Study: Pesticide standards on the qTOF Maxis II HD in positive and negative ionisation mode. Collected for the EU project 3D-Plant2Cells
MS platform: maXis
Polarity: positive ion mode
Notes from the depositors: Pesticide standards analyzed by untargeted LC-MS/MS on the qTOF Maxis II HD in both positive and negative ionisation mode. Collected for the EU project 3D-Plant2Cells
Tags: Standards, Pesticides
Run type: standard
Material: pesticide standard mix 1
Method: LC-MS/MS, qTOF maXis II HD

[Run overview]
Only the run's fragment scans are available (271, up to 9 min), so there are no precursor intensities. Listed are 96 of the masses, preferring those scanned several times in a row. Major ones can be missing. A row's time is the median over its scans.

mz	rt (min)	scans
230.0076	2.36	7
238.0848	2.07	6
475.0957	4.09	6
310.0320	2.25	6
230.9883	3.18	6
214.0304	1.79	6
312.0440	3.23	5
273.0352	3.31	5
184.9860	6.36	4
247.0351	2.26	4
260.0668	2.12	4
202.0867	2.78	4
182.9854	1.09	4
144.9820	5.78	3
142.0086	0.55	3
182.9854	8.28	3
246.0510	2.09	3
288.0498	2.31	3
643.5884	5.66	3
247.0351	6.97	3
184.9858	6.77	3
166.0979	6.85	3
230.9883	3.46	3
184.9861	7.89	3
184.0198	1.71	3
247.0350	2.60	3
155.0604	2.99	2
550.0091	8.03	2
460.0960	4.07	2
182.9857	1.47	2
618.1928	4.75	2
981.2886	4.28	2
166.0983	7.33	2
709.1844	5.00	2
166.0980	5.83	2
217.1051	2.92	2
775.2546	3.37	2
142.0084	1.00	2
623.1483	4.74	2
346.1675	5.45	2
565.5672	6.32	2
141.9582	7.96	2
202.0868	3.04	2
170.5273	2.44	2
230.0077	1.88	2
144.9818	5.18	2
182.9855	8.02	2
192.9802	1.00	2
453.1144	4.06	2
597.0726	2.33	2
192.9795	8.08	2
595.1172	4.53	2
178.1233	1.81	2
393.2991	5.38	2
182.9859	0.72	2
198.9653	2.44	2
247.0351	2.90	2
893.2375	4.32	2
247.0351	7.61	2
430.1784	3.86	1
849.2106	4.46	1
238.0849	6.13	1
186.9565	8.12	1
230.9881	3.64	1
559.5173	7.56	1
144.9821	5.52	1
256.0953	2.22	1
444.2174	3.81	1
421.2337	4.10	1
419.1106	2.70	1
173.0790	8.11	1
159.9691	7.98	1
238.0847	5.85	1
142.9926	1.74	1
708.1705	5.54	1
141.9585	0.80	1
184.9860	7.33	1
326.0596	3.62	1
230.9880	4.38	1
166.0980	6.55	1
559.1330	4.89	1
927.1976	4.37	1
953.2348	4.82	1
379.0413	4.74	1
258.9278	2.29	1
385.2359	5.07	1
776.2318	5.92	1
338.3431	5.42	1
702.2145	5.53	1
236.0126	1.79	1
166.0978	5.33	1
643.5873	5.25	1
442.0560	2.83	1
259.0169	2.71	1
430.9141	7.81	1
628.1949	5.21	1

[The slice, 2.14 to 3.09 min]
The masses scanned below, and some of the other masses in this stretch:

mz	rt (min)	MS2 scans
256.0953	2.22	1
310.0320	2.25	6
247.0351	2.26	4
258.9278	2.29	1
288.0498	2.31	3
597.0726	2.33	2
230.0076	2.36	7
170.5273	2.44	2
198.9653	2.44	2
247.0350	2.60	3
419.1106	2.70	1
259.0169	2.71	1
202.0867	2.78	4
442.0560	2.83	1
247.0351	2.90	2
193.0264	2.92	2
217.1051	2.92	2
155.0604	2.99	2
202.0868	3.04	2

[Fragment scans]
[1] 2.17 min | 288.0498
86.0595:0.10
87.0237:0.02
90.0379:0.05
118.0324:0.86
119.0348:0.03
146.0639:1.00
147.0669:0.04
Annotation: C8H18NO4PS2, seen as [M+H]+. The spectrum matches Vamidothion, O=C(NC)C(C)SCCSP(=O)(OC)OC (MSI level 2). Class: Carboxylic acids and derivatives.

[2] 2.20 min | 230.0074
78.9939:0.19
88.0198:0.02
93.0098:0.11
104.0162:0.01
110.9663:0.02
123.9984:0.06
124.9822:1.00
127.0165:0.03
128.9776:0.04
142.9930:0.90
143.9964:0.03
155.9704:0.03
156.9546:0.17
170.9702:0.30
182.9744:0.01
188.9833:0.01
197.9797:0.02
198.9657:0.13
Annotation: Losses: CH5N (methylamine) to 198.9657. C5H12NO3PS2, seen as [M+H]+. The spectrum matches Dimethoate, CNC(=O)CSP(=S)(OC)OC (MSI level 2). (Organic dithiophosphoric acids and derivatives)

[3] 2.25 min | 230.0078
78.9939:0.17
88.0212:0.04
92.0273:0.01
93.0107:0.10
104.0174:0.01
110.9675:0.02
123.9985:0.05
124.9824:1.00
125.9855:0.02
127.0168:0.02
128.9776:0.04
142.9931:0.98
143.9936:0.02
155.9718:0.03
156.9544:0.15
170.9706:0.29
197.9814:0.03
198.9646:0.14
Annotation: Neutral formula C5H12NO3PS2 ([M+H]+); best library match Dimethoate, SMILES CNC(=O)CSP(=S)(OC)OC. Class: Organic acids and derivatives / Organic dithiophosphoric acids and derivatives.

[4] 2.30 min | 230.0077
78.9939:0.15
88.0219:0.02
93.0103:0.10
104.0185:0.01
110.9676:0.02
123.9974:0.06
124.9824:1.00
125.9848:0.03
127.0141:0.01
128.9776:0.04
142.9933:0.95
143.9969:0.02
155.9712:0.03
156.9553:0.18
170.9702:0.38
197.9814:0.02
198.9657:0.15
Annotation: Neutral formula C5H12NO3PS2 ([M+H]+); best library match Dimethoate, SMILES C(=O)(CSP(=S)(OC)OC)NC. Belongs to Organic acids and derivatives / Organic dithiophosphoric acids and derivatives.

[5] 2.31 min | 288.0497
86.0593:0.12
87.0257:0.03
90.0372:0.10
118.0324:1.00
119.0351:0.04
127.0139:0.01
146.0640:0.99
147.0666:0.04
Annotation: C8H18NO4PS2, seen as [M+H]+. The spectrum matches Vamidothion, CNC(=O)C(C)SCCSP(=O)(OC)OC (MSI level 2). Belongs to Carboxylic acids and derivatives.

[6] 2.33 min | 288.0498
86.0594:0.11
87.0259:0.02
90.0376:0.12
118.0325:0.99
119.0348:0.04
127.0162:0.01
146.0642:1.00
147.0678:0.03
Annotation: [M+H]+ of Vamidothion (C8H18NO4PS2); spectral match. CNC(=O)C(C)SCCSP(=O)(OC)OC. (Organic acids and derivatives > Carboxylic acids and derivatives)

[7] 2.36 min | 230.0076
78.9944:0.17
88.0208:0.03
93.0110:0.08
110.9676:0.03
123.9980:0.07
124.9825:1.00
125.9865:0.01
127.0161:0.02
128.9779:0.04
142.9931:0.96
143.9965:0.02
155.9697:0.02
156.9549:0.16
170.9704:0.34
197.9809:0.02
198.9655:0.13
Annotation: Assigned product ions: 198.9655 C4H8O3PS2+, 142.9931 C2H8O3PS+, 128.9779 CH6O3PS+, 88.0208 C3H6NS+. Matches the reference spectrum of Dimethoate. Formula C5H12NO3PS2, ion [M+H]+, structure CNC(=O)CSP(=S)(OC)OC. Class: Organic dithiophosphoric acids and derivatives.

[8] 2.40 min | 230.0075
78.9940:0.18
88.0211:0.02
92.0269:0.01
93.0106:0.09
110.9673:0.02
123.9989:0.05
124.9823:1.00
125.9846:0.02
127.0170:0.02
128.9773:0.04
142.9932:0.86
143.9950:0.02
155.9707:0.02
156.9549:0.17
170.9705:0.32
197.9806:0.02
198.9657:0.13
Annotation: Losses: CH5N (methylamine) to 198.9657. Putatively Dimethoate (C5H12NO3PS2, [M+H]+): CNC(=O)CSP(=S)(OC)OC. (Organic dithiophosphoric acids and derivatives)

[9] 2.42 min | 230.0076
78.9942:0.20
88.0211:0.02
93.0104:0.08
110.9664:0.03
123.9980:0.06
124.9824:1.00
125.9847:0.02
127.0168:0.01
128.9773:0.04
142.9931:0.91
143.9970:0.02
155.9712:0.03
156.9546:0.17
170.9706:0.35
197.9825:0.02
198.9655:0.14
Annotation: Assigned ions: 198.9655 C4H8O3PS2+, 142.9931 C2H8O3PS+, 128.9773 CH6O3PS+. Neutral formula C5H12NO3PS2 ([M+H]+); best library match Dimethoate, SMILES CNC(=O)CSP(=S)(OC)OC. Class: Organic acids and derivatives > Organic dithiophosphoric acids and derivatives.

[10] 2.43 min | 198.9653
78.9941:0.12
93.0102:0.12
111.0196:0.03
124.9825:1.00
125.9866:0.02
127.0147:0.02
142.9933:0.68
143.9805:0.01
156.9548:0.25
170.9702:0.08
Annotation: The ion is C4H8O3PS2+. Possibly formed in the source. Confidence 0.92.

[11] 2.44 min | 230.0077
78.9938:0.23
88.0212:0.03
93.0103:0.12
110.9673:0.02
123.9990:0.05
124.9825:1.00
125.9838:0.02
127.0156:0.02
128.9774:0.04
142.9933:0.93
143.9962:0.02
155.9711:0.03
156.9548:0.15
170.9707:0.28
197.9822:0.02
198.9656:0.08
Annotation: Peaks explained: 198.9656 C4H8O3PS2+, 142.9933 C2H8O3PS+, 128.9774 CH6O3PS+. Putatively Dimethoate (C5H12NO3PS2, [M+H]+): CNC(=O)CSP(=S)(OC)OC. Class: Organic acids and derivatives > Organic dithiophosphoric acids and derivatives.

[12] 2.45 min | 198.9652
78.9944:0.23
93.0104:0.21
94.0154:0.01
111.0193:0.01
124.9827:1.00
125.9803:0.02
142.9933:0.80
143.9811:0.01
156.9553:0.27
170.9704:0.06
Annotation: The ion is C4H8O3PS2+. Possibly formed in the source. Confidence 0.93.

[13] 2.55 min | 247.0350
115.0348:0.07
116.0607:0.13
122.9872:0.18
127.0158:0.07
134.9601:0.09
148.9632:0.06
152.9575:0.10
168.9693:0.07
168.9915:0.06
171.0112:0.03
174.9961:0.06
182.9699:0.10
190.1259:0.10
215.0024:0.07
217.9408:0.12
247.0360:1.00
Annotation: Ion formula probably C7H13NaO6P+.

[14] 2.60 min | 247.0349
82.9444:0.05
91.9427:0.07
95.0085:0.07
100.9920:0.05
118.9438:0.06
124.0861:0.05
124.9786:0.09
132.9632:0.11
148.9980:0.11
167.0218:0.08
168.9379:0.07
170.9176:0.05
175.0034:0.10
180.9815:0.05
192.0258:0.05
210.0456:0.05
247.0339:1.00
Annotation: Tentatively mevinphos, COC(=O)C=C(C)OP(=O)(OC)OC (C7H13O6P, [M+Na]+).

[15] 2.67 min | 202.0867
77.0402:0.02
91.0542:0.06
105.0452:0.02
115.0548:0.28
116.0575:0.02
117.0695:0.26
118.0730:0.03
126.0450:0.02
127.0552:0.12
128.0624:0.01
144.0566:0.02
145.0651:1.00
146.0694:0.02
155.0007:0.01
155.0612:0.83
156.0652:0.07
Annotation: The ion is C12H12NO2+. Confidence 1.00. Likely class: Naphthalenes.

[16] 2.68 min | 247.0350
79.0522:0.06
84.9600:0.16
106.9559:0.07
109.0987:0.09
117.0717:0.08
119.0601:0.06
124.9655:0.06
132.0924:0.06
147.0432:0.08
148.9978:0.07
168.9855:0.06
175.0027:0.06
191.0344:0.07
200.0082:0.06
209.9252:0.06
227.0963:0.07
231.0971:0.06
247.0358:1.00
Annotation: Ion formula probably C7H13NaO6P+.

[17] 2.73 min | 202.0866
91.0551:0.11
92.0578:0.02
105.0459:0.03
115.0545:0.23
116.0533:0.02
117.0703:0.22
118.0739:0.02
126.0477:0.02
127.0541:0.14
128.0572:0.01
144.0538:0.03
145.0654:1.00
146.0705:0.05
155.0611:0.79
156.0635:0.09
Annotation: The ion is C12H12NO2+. Confidence 1.00. Likely class: Naphthalenes.

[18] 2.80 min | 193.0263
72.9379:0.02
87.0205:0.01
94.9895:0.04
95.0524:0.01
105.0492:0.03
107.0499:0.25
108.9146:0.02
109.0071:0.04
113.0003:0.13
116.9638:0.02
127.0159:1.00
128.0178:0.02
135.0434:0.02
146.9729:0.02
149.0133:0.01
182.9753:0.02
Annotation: Ranked ion formulas (unconfirmed): C6H10O5P+ 0.17. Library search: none.

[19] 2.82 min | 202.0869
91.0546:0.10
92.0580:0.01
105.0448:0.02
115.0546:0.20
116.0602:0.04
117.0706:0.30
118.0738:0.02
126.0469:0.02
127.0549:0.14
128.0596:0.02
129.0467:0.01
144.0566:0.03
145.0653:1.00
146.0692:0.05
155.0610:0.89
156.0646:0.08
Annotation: Peaks explained: 145.0653 C10H9O+, 127.0549 C10H7+, 117.0706 C9H9+, 115.0546 C9H7+. The ion is C12H12NO2+. Confidence 1.00. Likely class: Naphthalenes.

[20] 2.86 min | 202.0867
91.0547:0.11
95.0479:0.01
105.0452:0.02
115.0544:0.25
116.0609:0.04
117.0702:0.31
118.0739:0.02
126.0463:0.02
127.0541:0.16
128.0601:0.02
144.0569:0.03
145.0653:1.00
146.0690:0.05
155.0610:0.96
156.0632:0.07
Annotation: Fragments: 145.0653 C10H9O+, 117.0702 C9H9+, 115.0544 C9H7+. The ion is C12H12NO2+. Confidence 1.00. Likely class: Naphthalenes.

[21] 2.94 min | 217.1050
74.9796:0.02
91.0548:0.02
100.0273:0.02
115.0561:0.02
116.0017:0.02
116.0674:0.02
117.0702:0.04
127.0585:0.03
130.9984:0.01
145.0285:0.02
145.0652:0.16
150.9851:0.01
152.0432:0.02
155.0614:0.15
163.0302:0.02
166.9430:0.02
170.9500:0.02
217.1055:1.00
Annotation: Small ions: 117.0702 C9H9+, 91.0548 C7H7+. No confident formula. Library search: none.

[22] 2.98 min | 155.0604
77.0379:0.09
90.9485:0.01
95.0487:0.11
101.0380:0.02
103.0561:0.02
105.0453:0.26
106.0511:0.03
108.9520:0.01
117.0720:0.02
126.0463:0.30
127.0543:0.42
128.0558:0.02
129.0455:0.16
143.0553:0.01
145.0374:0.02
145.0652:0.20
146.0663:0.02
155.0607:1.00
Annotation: Likely calcium adduct ion: CaC4H11N4+. Confidence 0.57.

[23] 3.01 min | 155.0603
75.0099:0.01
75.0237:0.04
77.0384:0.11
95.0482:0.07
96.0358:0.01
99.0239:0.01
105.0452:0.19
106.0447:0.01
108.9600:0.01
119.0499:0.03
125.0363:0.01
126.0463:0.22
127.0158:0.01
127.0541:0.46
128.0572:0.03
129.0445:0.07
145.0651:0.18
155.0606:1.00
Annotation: Likely calcium adduct ion: CaC4H11N4+. Confidence 0.57.

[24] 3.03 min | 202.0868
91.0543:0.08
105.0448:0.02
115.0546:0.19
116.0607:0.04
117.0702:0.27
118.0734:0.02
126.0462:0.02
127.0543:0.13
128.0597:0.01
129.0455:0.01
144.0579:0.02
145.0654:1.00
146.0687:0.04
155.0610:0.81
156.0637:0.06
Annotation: The ion is C12H12NO2+. Confidence 1.00. Likely class: Naphthalenes.

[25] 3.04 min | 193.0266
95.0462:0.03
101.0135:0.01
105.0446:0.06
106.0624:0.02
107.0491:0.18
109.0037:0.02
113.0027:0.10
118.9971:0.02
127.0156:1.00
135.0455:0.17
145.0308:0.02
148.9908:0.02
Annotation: Small ions: 105.0446 C6H5N2+. Ranked ion formulas (unconfirmed): C6H10O5P+ 0.10. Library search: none.

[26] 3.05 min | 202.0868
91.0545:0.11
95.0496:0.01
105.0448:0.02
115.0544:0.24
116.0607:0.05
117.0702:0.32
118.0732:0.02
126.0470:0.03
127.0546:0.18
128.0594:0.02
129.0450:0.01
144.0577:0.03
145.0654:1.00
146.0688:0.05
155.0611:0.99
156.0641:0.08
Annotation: The ion is C12H12NO2+. Confidence 1.00. Likely class: Naphthalenes.

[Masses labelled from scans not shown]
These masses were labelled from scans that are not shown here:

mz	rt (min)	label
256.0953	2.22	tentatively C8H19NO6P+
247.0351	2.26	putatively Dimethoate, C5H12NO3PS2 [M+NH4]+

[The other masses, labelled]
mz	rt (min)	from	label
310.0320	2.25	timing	probably [M+Na]+ of the molecule that gives 288.0498 (putatively Vamidothion)
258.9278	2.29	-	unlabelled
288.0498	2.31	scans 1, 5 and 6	putatively Vamidothion, C8H18NO4PS2 [M+H]+
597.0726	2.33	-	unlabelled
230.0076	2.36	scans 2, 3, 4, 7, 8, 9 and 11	putatively Dimethoate, C5H12NO3PS2 [M+H]+
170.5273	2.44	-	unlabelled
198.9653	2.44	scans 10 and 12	probably C4H8O3PS2+
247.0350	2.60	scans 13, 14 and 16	tentatively mevinphos, C7H13O6P [M+Na]+
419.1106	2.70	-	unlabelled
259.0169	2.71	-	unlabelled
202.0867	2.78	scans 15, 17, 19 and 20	C12H12NO2+
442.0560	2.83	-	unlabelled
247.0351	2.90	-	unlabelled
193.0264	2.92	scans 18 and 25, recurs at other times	unlabelled (perhaps background, or a peak's tail)
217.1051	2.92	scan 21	unlabelled
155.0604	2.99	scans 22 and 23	probably a calcium adduct ion
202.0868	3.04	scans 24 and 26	C12H12NO2+

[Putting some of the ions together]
- At 2.31 min, 2 masses probably come from one molecule, putatively Vamidothion (C8H18NO4PS2): 288.0498 [M+H]+ and 310.0320 [M+Na]+.